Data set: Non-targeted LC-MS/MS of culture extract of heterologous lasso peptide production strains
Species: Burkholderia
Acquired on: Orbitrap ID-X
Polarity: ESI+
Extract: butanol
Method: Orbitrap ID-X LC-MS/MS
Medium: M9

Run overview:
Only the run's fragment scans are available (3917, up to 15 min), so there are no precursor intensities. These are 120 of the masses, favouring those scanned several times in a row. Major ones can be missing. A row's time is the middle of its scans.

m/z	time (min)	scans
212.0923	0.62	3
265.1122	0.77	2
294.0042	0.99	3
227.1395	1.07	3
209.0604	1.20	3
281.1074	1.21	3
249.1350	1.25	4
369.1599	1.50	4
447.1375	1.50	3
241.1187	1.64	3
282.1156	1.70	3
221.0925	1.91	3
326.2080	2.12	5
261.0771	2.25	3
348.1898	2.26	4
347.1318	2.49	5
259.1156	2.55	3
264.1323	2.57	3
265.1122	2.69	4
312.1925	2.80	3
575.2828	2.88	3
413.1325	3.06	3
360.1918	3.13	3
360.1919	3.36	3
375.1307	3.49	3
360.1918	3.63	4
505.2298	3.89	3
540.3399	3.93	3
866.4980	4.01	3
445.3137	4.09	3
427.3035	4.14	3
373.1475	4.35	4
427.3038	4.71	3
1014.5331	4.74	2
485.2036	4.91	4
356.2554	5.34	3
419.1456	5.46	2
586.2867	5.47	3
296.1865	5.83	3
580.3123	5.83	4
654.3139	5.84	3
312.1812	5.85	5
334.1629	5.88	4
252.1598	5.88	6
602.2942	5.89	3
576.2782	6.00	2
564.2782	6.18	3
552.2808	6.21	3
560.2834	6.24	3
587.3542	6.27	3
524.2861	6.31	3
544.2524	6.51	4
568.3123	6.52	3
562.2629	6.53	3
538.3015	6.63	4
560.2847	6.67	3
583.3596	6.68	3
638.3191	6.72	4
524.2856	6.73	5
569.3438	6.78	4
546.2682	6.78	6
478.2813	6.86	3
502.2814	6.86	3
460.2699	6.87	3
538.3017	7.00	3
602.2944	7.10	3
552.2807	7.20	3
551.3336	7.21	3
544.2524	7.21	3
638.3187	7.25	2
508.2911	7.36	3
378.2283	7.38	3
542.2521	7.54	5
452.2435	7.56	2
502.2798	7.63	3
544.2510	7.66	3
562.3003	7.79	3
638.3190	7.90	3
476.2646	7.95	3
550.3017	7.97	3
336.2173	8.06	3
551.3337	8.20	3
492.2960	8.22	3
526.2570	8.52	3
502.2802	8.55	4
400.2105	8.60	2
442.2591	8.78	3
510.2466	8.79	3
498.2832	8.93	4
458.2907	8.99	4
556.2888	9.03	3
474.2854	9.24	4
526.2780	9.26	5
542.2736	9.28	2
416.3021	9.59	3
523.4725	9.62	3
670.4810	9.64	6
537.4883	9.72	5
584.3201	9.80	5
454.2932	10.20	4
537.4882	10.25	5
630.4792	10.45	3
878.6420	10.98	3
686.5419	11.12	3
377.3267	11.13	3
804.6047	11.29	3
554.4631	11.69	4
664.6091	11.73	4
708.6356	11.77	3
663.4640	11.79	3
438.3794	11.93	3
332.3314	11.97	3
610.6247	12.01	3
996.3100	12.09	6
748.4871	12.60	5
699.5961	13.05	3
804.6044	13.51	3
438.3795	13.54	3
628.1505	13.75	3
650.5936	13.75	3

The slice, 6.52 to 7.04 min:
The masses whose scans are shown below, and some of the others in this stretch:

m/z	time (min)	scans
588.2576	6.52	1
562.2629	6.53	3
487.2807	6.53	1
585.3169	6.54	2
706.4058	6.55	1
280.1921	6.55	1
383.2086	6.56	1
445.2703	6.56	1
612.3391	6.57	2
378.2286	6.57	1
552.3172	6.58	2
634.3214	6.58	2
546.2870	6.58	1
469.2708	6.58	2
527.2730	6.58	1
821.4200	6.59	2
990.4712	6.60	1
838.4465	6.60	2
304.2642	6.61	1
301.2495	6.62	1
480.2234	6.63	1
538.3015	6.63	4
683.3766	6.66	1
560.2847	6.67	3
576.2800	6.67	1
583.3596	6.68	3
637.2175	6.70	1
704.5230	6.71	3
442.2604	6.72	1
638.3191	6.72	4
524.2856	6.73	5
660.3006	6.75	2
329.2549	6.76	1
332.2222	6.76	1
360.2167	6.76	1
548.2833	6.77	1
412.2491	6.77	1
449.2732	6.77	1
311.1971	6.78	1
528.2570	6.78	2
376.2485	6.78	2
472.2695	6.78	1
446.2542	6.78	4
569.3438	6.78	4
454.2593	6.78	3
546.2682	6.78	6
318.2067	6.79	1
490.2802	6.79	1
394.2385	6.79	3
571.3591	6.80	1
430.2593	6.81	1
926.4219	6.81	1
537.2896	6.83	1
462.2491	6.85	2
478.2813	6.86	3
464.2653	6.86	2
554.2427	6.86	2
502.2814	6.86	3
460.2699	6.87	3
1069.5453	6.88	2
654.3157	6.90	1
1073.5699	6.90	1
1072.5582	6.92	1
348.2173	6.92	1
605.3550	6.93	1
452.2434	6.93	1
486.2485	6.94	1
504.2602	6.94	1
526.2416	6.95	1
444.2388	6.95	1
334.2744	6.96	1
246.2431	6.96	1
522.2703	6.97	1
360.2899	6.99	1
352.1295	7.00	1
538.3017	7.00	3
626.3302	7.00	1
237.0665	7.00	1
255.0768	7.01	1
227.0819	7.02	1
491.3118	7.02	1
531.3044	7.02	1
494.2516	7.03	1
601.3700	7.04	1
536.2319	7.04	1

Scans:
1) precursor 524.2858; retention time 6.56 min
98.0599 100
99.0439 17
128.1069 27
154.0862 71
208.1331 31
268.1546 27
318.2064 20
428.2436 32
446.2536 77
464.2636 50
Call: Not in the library, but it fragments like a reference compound (CC(=O)OC(C)C=CC(=O)NC1CC(C)C(CC=C(C)C=CC2OC(C)(O)CC3(CO3)C2O)OC1C) offset by +15.9949 = +O. (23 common, 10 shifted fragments) Formula C27H41NO9, [M+H]+. Treat the relationship as a lead only.
Peak formulas, by exact mass:
464.2636 C25H38NO7+ (C2H4O2 lost)
446.2536 C25H36NO6+ (C2H6O3 lost)
428.2436 C25H34NO5+
318.2064 C19H28NO3+
268.1546 C14H22NO4+
208.1331 C12H18NO2+
154.0862 C8H12NO2+
128.1069 C7H14NO+
99.0439 C5H7O2+
98.0599 C5H8NO+

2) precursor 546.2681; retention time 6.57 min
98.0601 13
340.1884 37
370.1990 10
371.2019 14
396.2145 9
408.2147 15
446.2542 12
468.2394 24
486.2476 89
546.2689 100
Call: Comes out with scan 1, and together they fit one molecule, C27H41NO9, as [M+H]+ there and [M+Na]+ here. That would make the ion C27H41NNaO9+.
Ranked candidates for C27H41NO9 [M+Na]+:
CC(=O)OC(C)C=CC(=O)NC1CC(C)C(CC=C(C)C=CC2OC(C)(O)C(O)C3(CO3)C2O)OC1C: 28%
other: 72%
Peak formulas, by exact mass:
546.2689 C27H41NNaO9+ precursor
468.2394 C27H34NO6+
446.2542 C25H36NO6+
408.2147 C23H31NNaO4+
396.2145 C22H31NNaO4+
371.2019 C26H27O2+
370.1990 C20H29NNaO4+
340.1884 C19H27NNaO3+
98.0601 C5H8NO+

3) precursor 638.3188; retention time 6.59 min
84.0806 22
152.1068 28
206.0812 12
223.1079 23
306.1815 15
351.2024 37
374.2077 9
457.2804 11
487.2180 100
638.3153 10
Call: Likely formula C33H43N5O8 ([M+H]+, ion C33H44N5O8+). (p = 0.84).
Peak formulas, by exact mass:
638.3153 C33H44N5O8+ precursor
487.2180 C24H31N4O7+
374.2077 C20H28N3O4+
306.1815 C16H24N3O3+
223.1079 C11H15N2O3+
206.0812 C11H12NO3+
152.1068 C9H14NO+
84.0806 C5H10N+

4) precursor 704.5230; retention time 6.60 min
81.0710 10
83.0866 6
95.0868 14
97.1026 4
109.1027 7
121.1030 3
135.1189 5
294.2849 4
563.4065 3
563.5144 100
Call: Ion formula C38H75NO8P+; adduct and structure open. (p = 0.91).
Peak formulas, by exact mass:
563.5144 C33H72O4P+

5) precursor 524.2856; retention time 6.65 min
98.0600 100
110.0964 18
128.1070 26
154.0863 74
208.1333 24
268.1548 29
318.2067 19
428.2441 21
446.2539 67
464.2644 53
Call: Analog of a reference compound (CC(=O)OC(C)C=CC(=O)NC1CC(C)C(CC=C(C)C=CC2OC(C)(O)CC3(CO3)C2O)OC1C); mass difference +15.9949, +O. (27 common, 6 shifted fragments) Likely C27H41NO9, observed as [M+H]+. Treat the relationship as a lead only.
Peak formulas, by exact mass:
464.2644 C25H38NO7+ (C2H4O2 lost)
446.2539 C25H36NO6+ (C2H6O3 lost)
428.2441 C25H34NO5+
318.2067 C19H28NO3+
268.1548 C14H22NO4+
208.1333 C12H18NO2+
154.0863 C8H12NO2+
128.1070 C7H14NO+
110.0964 C7H12N+
98.0600 C5H8NO+

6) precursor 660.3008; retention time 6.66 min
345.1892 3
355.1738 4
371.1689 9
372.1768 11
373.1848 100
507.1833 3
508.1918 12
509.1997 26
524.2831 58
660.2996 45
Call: Elutes with scan 3, and the two masses fit one molecule, C33H43N5O8, as [M+H]+ there and [M+Na]+ here. So this ion is probably C33H43N5NaO8+.
Peak formulas, by exact mass:
660.2996 C33H43N5NaO8+ precursor
524.2831 C26H39N5NaO5+
509.1997 C24H30N4NaO7+

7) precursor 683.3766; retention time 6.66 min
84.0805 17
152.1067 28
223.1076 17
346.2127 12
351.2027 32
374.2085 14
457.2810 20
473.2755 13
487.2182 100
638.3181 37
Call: Candidate ion formulas, none certain: C34H55N2O12+, score 0.10. Losses from the precursor: C2H7N to 638.3181. Fragments with one fitting formula: 84.0805 C5H10N+.

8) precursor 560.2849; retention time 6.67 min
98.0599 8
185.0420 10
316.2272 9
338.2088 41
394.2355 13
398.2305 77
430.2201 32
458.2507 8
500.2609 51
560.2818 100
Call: Likely formula C28H43NO9 ([M+Na]+, ion C28H43NNaO9+). (p = 0.99).
Ranked candidates for C28H43NO9 [M+Na]+:
CC(=O)OC(C)C=CC(=O)NC1CC(C)C(CC=C(C)C=CC2CC(O)(CO)CC(CC(=O)O)O2)OC1C (in silico): 12%
CC(=O)OC(C)C=CC(=O)NC1CC(C)C(CC=C(C)C=CC2CC(C)(O)CC(O)(CC(=O)O)O2)OC1C: 9%
COC(=O)CC1CC(O)C(O)C(C=CC(C)=CCC2OC(C)C(NC(=O)C=CC(C)OC(C)=O)CC2C)O1: 3%
other: 76%
Peak formulas, by exact mass:
560.2818 C28H43NNaO9+ precursor
500.2609 C26H39NNaO7+ (C2H4O2 lost)
458.2507 C24H37NNaO6+
430.2201 C22H33NNaO6+
398.2305 C22H33NNaO4+
394.2355 C23H33NNaO3+
338.2088 C20H29NNaO2+
316.2272 C20H30NO2+
185.0420 C6H10NaO5+
98.0599 C5H8NO+

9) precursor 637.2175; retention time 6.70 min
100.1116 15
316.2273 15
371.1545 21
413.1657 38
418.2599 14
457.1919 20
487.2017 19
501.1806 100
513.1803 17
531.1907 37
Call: Fragments with one fitting formula: 100.1116 C6H14N+.

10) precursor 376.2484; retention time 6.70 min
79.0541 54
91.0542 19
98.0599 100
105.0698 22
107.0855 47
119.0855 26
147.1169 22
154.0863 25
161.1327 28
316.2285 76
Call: Ion formula C22H34NO4+; adduct and structure open. (p = 1.00).
Peak formulas, by exact mass:
316.2285 C20H30NO2+ (C2H4O2 lost)
161.1327 C12H17+
154.0863 C8H12NO2+
147.1169 C11H15+
119.0855 C9H11+
107.0855 C8H11+
105.0698 C8H9+
98.0599 C5H8NO+
91.0542 C7H7+
79.0541 C6H7+

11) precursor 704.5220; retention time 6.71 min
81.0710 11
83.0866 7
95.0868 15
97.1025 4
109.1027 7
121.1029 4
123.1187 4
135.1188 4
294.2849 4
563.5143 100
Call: Ion formula C38H75NO8P+; adduct and structure open. (p = 0.91).
Peak formulas, by exact mass:
563.5143 C33H72O4P+

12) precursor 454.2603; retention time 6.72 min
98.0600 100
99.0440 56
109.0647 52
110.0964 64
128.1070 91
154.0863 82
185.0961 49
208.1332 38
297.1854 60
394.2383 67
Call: [M+H-2H2O]+ of C27H39NO7; a weak lead is C=C1CC2(CO2)C(O)C(C=CC(C)=CCC2OC(C)C(NC(=O)C=CC(C)OC(C)=O)CC2C)O1 or something close to it. (p = 0.51).
Ranked candidates for C27H39NO7 [M+H-2H2O]+:
C=C1CC2(CO2)C(O)C(C=CC(C)=CCC2OC(C)C(NC(=O)C=CC(C)OC(C)=O)CC2C)O1: 32%
other: 68%
Peak formulas, by exact mass:
394.2383 C25H32NO3+ (C2H4O2 lost)
297.1854 C20H25O2+
208.1332 C12H18NO2+
185.0961 C13H13O+
154.0863 C8H12NO2+
128.1070 C7H14NO+
110.0964 C7H12N+
109.0647 C7H9O+
99.0440 C5H7O2+
98.0600 C5H8NO+

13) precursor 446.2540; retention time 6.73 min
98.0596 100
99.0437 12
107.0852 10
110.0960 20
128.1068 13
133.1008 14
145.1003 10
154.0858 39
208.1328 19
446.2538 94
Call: Ion formula C25H36NO6+; adduct and structure open. (p = 1.00).
Peak formulas, by exact mass:
446.2538 C25H36NO6+ precursor
208.1328 C12H18NO2+
154.0858 C8H12NO2+
145.1003 C11H13+
133.1008 C10H13+
128.1068 C7H14NO+
110.0960 C7H12N+
107.0852 C8H11+
99.0437 C5H7O2+
98.0596 C5H8NO+

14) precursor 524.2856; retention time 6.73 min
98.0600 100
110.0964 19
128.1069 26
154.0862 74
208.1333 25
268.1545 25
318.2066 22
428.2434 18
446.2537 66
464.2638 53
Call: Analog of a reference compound (CC(=O)OC(C)C=CC(=O)NC1CC(C)C(CC=C(C)C=CC2OC(C)(O)CC3(CO3)C2O)OC1C); mass difference +15.9949, +O. (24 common, 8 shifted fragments) Ion C27H42NO9+, neutral C27H41NO9. The formula is firmer than the structure.
Peak formulas, by exact mass:
464.2638 C25H38NO7+ (C2H4O2 lost)
446.2537 C25H36NO6+ (C2H6O3 lost)
428.2434 C25H34NO5+
318.2066 C19H28NO3+
268.1545 C14H22NO4+
208.1333 C12H18NO2+
154.0862 C8H12NO2+
128.1069 C7H14NO+
110.0964 C7H12N+
98.0600 C5H8NO+

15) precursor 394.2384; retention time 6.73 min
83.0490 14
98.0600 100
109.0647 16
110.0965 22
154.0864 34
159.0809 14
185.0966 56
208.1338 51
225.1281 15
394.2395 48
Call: Ion formula C25H32NO3+; adduct and structure open. This ion alone may not settle the call. (p = 0.93).
Peak formulas, by exact mass:
394.2395 C25H32NO3+ precursor
225.1281 C16H17O+
208.1338 C12H18NO2+
185.0966 C13H13O+
159.0809 C11H11O+
154.0864 C8H12NO2+
110.0965 C7H12N+
109.0647 C7H9O+
98.0600 C5H8NO+
83.0490 C5H7O+

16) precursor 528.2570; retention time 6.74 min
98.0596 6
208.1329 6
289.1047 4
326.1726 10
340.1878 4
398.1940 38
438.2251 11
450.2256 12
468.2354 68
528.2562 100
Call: Likely formula C27H39NO8 ([M+Na]+, ion C27H39NNaO8+). (p = 0.98).
Peak formulas, by exact mass:
528.2562 C27H39NNaO8+ precursor
468.2354 C25H35NNaO6+ (C2H4O2 lost)
438.2251 C24H33NNaO5+ (C3H6O3 lost)
398.1940 C21H29NNaO5+
340.1878 C19H27NNaO3+
326.1726 C18H25NNaO3+
289.1047 C14H18NaO5+
208.1329 C12H18NO2+
98.0596 C5H8NO+

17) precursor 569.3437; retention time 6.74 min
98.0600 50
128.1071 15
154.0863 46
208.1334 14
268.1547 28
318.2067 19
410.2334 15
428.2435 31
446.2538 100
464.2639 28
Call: Likely formula C29H45NO9 ([M+NH4]+, ion C29H49N2O9+). (p = 0.98).
Peak formulas, by exact mass:
464.2639 C25H38NO7+
318.2067 C19H28NO3+
268.1547 C14H22NO4+
208.1334 C12H18NO2+
154.0863 C8H12NO2+
128.1071 C7H14NO+
98.0600 C5H8NO+

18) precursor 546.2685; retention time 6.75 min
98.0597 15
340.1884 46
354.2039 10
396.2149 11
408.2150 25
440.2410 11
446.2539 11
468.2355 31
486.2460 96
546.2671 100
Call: Appears at about the same time as scan 1, and together they fit one molecule, C27H41NO9, as [M+H]+ there and [M+Na]+ here. That would make the ion C27H41NNaO9+.
Peak formulas, by exact mass:
546.2671 C27H41NNaO9+ precursor
486.2460 C25H37NNaO7+ (C2H4O2 lost)
468.2355 C25H35NNaO6+ (C2H6O3 lost)
446.2539 C25H36NO6+
354.2039 C20H29NNaO3+
340.1884 C19H27NNaO3+
98.0597 C5H8NO+

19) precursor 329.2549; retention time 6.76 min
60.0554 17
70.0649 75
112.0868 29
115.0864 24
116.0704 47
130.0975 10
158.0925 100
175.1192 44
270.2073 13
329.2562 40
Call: Level 2: C10:0 N-Acyl Arginine | C16H32N4O3 | [M+H]+ | CCCCCCCCCC(=O)NC(CCCN=C(N)N)C(=O)O Regioisomers cannot be ruled out by MS2.
Peak formulas, by exact mass:
329.2562 C16H33N4O3+ precursor
270.2073 C15H28NO3+ (CH5N3 lost)
175.1192 C6H15N4O2+
158.0925 C6H12N3O2+
130.0975 C5H12N3O+
116.0704 C5H10NO2+
115.0864 C5H11N2O+
112.0868 C5H10N3+
70.0649 C4H8N+

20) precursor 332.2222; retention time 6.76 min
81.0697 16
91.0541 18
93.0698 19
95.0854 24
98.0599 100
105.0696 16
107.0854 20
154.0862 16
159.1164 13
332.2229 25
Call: Ion formula C20H30NO3+; adduct and structure open. (p = 1.00).
Peak formulas, by exact mass:
332.2229 C20H30NO3+ precursor
159.1164 C12H15+
154.0862 C8H12NO2+
107.0854 C8H11+
105.0696 C8H9+
98.0599 C5H8NO+
95.0854 C7H11+
93.0698 C7H9+
91.0541 C7H7+
81.0697 C6H9+

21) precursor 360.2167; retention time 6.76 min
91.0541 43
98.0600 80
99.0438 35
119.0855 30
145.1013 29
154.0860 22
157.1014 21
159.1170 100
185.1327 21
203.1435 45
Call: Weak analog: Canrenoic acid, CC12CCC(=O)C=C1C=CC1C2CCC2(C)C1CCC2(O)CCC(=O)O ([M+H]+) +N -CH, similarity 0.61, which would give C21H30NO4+. Candidate ion formulas, none certain: C21H30NO4+, score 0.81. If C21H30NO4+: fragment formulas: 203.1435 C14H19O+, 185.1327 C14H17+, 159.1170 C12H15+, 157.1014 C12H13+, 154.0860 C8H12NO2+, 145.1013 C11H13+, 119.0855 C9H11+, 99.0438 C5H7O2+, 91.0541 C7H7+.

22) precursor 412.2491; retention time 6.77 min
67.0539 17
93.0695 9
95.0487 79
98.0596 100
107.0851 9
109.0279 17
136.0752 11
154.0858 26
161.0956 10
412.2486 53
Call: Ion formula C25H34NO4+; adduct and structure open. Possibly formed in the source. (p = 0.98).
Peak formulas, by exact mass:
412.2486 C25H34NO4+ precursor
161.0956 C11H13O+
154.0858 C8H12NO2+
136.0752 C8H10NO+
109.0279 C6H5O2+
107.0851 C8H11+
98.0596 C5H8NO+
95.0487 C6H7O+
93.0695 C7H9+
67.0539 C5H7+

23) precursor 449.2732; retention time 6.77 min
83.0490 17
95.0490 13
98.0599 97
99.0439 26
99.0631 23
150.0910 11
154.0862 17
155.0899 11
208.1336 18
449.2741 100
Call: Fragments with one fitting formula: 154.0862 C8H12NO2+, 99.0439 C5H7O2+, 98.0599 C5H8NO+, 95.0490 C6H7O+, 83.0490 C5H7O+.

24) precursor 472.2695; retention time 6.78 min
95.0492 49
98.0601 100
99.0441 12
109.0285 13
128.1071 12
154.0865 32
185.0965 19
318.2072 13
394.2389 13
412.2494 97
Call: Ion formula C27H38NO6+; adduct and structure open. (p = 1.00).
Peak formulas, by exact mass:
412.2494 C25H34NO4+ (C2H4O2 lost)
394.2389 C25H32NO3+ (C2H6O3 lost)
318.2072 C19H28NO3+
185.0965 C13H13O+
154.0865 C8H12NO2+
128.1071 C7H14NO+
109.0285 C6H5O2+
99.0441 C5H7O2+
98.0601 C5H8NO+
95.0492 C6H7O+

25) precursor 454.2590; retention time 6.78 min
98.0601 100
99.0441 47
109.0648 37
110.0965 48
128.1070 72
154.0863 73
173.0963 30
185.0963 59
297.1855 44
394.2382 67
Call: Ion formula C27H36NO5+; adduct and structure open. (p = 0.99).
Peak formulas, by exact mass:
394.2382 C25H32NO3+ (C2H4O2 lost)
297.1855 C20H25O2+
185.0963 C13H13O+
173.0963 C12H13O+
154.0863 C8H12NO2+
128.1070 C7H14NO+
110.0965 C7H12N+
109.0648 C7H9O+
99.0441 C5H7O2+
98.0601 C5H8NO+

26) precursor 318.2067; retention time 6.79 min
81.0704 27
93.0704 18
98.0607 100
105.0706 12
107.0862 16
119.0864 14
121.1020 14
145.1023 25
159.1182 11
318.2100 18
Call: Ion formula C19H28NO3+; adduct and structure open. Possibly formed in the source. (p = 0.99).
Peak formulas, by exact mass:
318.2100 C19H28NO3+ precursor
121.1020 C9H13+
119.0864 C9H11+
107.0862 C8H11+
105.0706 C8H9+
98.0607 C5H8NO+
93.0704 C7H9+
81.0704 C6H9+

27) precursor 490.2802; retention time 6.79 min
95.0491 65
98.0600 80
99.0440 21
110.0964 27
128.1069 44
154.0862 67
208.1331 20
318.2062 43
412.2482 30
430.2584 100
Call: Ion formula C27H40NO7+; adduct and structure open. (p = 1.00).
Peak formulas, by exact mass:
430.2584 C25H36NO5+ (C2H4O2 lost)
412.2482 C25H34NO4+ (C2H6O3 lost)
318.2062 C19H28NO3+
208.1331 C12H18NO2+
154.0862 C8H12NO2+
128.1069 C7H14NO+
110.0964 C7H12N+
99.0440 C5H7O2+
98.0600 C5H8NO+
95.0491 C6H7O+

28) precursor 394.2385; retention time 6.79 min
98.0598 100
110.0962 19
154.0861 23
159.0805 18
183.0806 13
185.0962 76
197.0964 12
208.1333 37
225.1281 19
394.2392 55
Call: Ion formula C25H32NO3+; adduct and structure open. This ion alone may not settle the call. (p = 0.92).
Peak formulas, by exact mass:
394.2392 C25H32NO3+ precursor
225.1281 C16H17O+
208.1333 C12H18NO2+
197.0964 C14H13O+
185.0962 C13H13O+
183.0806 C13H11O+
159.0805 C11H11O+
154.0861 C8H12NO2+
110.0962 C7H12N+
98.0598 C5H8NO+

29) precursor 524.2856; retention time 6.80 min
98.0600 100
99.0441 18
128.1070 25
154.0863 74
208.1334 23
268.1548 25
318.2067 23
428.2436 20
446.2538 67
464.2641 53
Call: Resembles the [M+H]+ spectrum of a known compound (CC(=O)OC(C)C=CC(=O)NC1CC(C)C(CC=C(C)C=CC2OC(C)(O)CC3(CO3)C2O)OC1C, m/z 508.2905); the precursor differs by +O. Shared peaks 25, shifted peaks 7. That gives C27H41NO9 ([M+H]+). The formula is firmer than the structure.
Peak formulas, by exact mass:
464.2641 C25H38NO7+ (C2H4O2 lost)
446.2538 C25H36NO6+ (C2H6O3 lost)
428.2436 C25H34NO5+
318.2067 C19H28NO3+
268.1548 C14H22NO4+
208.1334 C12H18NO2+
154.0863 C8H12NO2+
128.1070 C7H14NO+
99.0441 C5H7O2+
98.0600 C5H8NO+

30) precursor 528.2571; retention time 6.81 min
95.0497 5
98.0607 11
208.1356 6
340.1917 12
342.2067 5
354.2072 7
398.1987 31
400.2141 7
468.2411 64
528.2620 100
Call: Fragments with one fitting formula: 98.0607 C5H8NO+, 95.0497 C6H7O+.

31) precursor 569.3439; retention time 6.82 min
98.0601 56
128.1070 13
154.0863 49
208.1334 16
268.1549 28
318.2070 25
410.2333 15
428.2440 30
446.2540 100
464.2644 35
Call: Likely formula C29H45NO9 ([M+NH4]+, ion C29H49N2O9+). (p = 0.98).
Peak formulas, by exact mass:
464.2644 C25H38NO7+
318.2070 C19H28NO3+
268.1549 C14H22NO4+
208.1334 C12H18NO2+
154.0863 C8H12NO2+
128.1070 C7H14NO+
98.0601 C5H8NO+

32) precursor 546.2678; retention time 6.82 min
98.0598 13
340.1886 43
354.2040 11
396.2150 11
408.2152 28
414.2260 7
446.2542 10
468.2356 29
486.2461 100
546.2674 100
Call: This mass peaks at the same time as that of scan 1, and together they fit one molecule, C27H41NO9, as [M+H]+ there and [M+Na]+ here. So this ion is probably C27H41NNaO9+.
Peak formulas, by exact mass:
546.2674 C27H41NNaO9+ precursor
486.2461 C25H37NNaO7+ (C2H4O2 lost)
468.2356 C25H35NNaO6+ (C2H6O3 lost)
446.2542 C25H36NO6+
354.2040 C20H29NNaO3+
340.1886 C19H27NNaO3+
98.0598 C5H8NO+

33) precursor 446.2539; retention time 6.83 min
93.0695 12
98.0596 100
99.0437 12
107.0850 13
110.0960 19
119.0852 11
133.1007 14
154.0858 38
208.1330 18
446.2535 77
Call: Ion formula C25H36NO6+; adduct and structure open. (p = 1.00).
Peak formulas, by exact mass:
446.2535 C25H36NO6+ precursor
208.1330 C12H18NO2+
154.0858 C8H12NO2+
133.1007 C10H13+
119.0852 C9H11+
110.0960 C7H12N+
107.0850 C8H11+
99.0437 C5H7O2+
98.0596 C5H8NO+
93.0695 C7H9+

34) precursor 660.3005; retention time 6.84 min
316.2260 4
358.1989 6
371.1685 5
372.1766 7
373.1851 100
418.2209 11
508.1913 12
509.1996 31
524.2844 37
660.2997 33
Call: This mass peaks at the same time as that of scan 3, and together they fit one molecule, C33H43N5O8, as [M+H]+ there and [M+Na]+ here. The ion is then C33H43N5NaO8+.
Peak formulas, by exact mass:
660.2997 C33H43N5NaO8+ precursor
509.1996 C24H30N4NaO7+
508.1913 C24H29N4NaO7+•

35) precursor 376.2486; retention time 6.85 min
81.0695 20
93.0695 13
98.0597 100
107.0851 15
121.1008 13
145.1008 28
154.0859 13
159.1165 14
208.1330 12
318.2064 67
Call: Ion formula C22H34NO4+; adduct and structure open. (p = 0.95).
Peak formulas, by exact mass:
318.2064 C19H28NO3+ (C3H6O lost)
208.1330 C12H18NO2+
159.1165 C12H15+
154.0859 C8H12NO2+
145.1008 C11H13+
121.1008 C9H13+
107.0851 C8H11+
98.0597 C5H8NO+
93.0695 C7H9+
81.0695 C6H9+

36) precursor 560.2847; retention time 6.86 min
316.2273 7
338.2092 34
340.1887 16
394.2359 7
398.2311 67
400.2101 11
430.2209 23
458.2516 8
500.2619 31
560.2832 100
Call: Likely formula C28H43NO9 ([M+Na]+, ion C28H43NNaO9+). (p = 0.97).
Ranked candidates for C28H43NO9 [M+Na]+:
CC(=O)OC(C)C=CC(=O)NC1CC(C)C(CC=C(C)C=CC2CC(O)(CO)CC(CC(=O)O)O2)OC1C (in silico): 12%
CC(=O)OC(C)C=CC(=O)NC1CC(C)C(CC=C(C)C=CC2CC(C)(O)CC(O)(CC(=O)O)O2)OC1C: 9%
COC(=O)CC1CC(O)C(O)C(C=CC(C)=CCC2OC(C)C(NC(=O)C=CC(C)OC(C)=O)CC2C)O1: 3%
other: 76%
Peak formulas, by exact mass:
560.2832 C28H43NNaO9+ precursor
500.2619 C26H39NNaO7+ (C2H4O2 lost)
398.2311 C22H33NNaO4+
340.1887 C19H27NNaO3+
338.2092 C20H29NNaO2+
316.2273 C20H30NO2+

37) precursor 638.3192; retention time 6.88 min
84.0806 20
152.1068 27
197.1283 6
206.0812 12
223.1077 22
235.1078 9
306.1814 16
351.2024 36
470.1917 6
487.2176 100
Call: Likely formula C33H43N5O8 ([M+H]+, ion C33H44N5O8+). (p = 0.84).
Peak formulas, by exact mass:
487.2176 C24H31N4O7+
470.1917 C24H28N3O7+
306.1814 C16H24N3O3+
235.1078 C12H15N2O3+
223.1077 C11H15N2O3+
206.0812 C11H12NO3+
197.1283 C10H17N2O2+
152.1068 C9H14NO+
84.0806 C5H10N+

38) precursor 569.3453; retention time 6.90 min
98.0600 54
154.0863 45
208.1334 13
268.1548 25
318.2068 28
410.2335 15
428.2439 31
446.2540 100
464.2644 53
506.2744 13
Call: Likely formula C29H45NO9 ([M+NH4]+, ion C29H49N2O9+). (p = 0.98).
Peak formulas, by exact mass:
506.2744 C27H40NO8+
464.2644 C25H38NO7+
318.2068 C19H28NO3+
268.1548 C14H22NO4+
208.1334 C12H18NO2+
154.0863 C8H12NO2+
98.0600 C5H8NO+

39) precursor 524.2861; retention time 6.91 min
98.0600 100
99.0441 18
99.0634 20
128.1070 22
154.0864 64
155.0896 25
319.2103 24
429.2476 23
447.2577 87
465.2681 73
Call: Likely formula C27H41NO9 ([M+H]+, ion C27H42NO9+). (p = 0.78).
Ranked candidates for C27H41NO9 [M+H]+:
CC(=O)OC(C)C=CC(=O)NC1CC(C)C(CC=C(C)C=CC2OC(C)(O)C(O)C3(CO3)C2O)OC1C: 38%
other: 62%
Peak formulas, by exact mass:
447.2577 C22H39O9+ (C5H3N lost)
429.2476 C22H37O8+ (C5H5NO lost)
319.2103 C16H31O6+
154.0864 C8H12NO2+
128.1070 C7H14NO+
99.0441 C5H7O2+
98.0600 C5H8NO+

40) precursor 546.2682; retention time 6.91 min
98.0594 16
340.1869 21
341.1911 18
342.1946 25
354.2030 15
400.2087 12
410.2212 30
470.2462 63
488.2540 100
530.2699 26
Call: This mass peaks at the same time as that of scan 1, and the two masses fit one molecule, C27H41NO9, as [M+H]+ there and [M+Na]+ here. So this ion is probably C27H41NNaO9+.

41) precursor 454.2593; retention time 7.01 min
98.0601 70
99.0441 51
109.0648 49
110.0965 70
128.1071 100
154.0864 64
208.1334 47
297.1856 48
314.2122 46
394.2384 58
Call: [M+H-2H2O]+ of C27H39NO7; a weak lead is C=C1CC2(CO2)C(O)C(C=CC(C)=CCC2OC(C)C(NC(=O)C=CC(C)OC(C)=O)CC2C)O1 or something close to it. (p = 0.51).
Ranked candidates for C27H39NO7 [M+H-2H2O]+:
C=C1CC2(CO2)C(O)C(C=CC(C)=CCC2OC(C)C(NC(=O)C=CC(C)OC(C)=O)CC2C)O1: 32%
other: 68%
Peak formulas, by exact mass:
394.2384 C25H32NO3+ (C2H4O2 lost)
314.2122 C20H28NO2+
297.1856 C20H25O2+
208.1334 C12H18NO2+
154.0864 C8H12NO2+
128.1071 C7H14NO+
110.0965 C7H12N+
109.0648 C7H9O+
99.0441 C5H7O2+
98.0601 C5H8NO+

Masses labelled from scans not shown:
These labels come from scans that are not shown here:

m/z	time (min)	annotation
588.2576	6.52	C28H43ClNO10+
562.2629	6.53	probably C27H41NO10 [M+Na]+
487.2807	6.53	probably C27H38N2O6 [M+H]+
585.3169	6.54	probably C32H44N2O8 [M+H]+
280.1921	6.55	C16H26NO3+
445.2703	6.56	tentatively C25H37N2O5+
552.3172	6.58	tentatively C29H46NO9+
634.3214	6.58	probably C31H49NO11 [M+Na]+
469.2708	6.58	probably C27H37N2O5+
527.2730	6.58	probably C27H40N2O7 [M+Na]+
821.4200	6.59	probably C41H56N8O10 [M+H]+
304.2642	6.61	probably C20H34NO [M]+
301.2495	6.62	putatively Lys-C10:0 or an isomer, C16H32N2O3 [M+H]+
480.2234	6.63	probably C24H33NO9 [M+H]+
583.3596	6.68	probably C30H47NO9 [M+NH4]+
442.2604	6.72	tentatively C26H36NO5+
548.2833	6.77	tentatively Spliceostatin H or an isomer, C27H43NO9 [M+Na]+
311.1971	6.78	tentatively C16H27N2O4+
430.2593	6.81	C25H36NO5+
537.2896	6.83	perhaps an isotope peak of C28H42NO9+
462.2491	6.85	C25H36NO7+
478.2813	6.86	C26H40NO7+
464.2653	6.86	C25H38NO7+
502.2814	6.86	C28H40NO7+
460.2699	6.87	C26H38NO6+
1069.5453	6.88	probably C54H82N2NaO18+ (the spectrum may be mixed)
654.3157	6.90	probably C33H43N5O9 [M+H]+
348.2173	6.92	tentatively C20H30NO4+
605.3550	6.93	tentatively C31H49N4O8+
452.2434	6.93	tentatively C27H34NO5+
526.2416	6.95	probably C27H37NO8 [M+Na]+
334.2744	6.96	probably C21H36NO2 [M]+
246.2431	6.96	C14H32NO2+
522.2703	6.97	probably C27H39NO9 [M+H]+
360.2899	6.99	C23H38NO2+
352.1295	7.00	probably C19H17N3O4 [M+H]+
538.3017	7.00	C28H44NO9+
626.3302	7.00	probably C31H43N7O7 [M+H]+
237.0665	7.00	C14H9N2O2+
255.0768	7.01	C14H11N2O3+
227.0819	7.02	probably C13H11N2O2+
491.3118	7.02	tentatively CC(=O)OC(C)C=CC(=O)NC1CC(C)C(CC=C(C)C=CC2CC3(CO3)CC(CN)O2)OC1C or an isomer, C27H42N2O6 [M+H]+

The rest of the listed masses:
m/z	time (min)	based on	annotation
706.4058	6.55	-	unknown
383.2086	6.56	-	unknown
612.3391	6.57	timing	probably [M+H]+ of the molecule that gives 634.3214 (C31H49NO11)
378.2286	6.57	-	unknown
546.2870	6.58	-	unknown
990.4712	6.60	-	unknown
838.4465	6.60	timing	probably [M+NH4]+ of the molecule that gives 821.4200 (C41H56N8O10)
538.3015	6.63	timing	probably [M+H]+ of the molecule that gives 560.2847 (C28H43NO9)
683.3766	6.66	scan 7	unknown
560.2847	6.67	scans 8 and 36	probably C28H43NO9 [M+Na]+
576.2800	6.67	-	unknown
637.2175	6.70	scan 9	unknown
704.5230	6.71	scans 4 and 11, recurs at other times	C38H75NO8P+ (perhaps background, or a peak's tail)
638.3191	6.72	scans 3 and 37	probably C33H43N5O8 [M+H]+
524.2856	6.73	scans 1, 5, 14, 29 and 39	probably C27H41NO9 [M+H]+
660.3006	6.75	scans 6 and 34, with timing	probably [M+Na]+ of the molecule that gives 638.3191 (C33H43N5O8)
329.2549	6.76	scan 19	putatively C10:0 N-Acyl Arginine, C16H32N4O3 [M+H]+
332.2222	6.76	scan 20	C20H30NO3+
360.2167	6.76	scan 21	unknown
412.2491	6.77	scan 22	C25H34NO4+
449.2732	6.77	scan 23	unknown
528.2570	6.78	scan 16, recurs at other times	probably C27H39NO8 [M+Na]+ (perhaps background, or a peak's tail)
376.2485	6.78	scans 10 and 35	C22H34NO4+
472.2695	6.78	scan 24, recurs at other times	C27H38NO6+ (perhaps background, or a peak's tail)
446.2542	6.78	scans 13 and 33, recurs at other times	C25H36NO6+ (perhaps background, or a peak's tail)
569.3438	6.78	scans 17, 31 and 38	probably C29H45NO9 [M+NH4]+
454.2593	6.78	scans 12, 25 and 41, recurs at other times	tentatively C=C1CC2(CO2)C(O)C(C=CC(C)=CCC2OC(C)C(NC(=O)C=CC(C)OC(C)=O)CC2C)O1 or an isomer, C27H39NO7 [M+H-2H2O]+ (perhaps background, or a peak's tail)
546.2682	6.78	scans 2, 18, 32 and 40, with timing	probably [M+Na]+ of the molecule that gives 524.2856 (C27H41NO9)
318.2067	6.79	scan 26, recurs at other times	C19H28NO3+ (perhaps background, or a peak's tail)
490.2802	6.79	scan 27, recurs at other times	C27H40NO7+ (perhaps background, or a peak's tail)
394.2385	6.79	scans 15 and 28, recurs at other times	probably C25H32NO3+ (perhaps background, or a peak's tail)
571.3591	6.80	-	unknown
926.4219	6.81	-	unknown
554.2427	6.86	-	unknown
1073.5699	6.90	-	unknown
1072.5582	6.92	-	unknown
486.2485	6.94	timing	probably [M+H-2H2O]+ of the molecule that gives 522.2703 (C27H39NO9)
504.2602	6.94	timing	probably [M+H-H2O]+ of the molecule that gives 522.2703 (C27H39NO9)
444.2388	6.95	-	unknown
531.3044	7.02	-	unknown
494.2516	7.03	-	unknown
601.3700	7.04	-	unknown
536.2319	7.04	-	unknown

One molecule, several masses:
- At 6.58 min, 2 masses probably come from one molecule, C31H49NO11: 634.3214 [M+Na]+ and 612.3391 [M+H]+.
- At 6.59 min, 2 masses probably come from one molecule, C41H56N8O10: 821.4200 [M+H]+ and 838.4465 [M+NH4]+.
- At 6.67 min, 2 masses probably come from one molecule, C28H43NO9: 560.2847 [M+Na]+ and 538.3015 [M+H]+.
- At 6.72 min, 2 masses probably come from one molecule, C33H43N5O8: 638.3191 [M+H]+ and 660.3006 [M+Na]+.
- At 6.73 min, 2 masses probably come from one molecule, C27H41NO9: 524.2856 [M+H]+ and 546.2682 [M+Na]+.
- At 6.97 min, 3 masses probably come from one molecule, C27H39NO9: 522.2703 [M+H]+, 504.2602 [M+H-H2O]+ and 486.2485 [M+H-2H2O]+.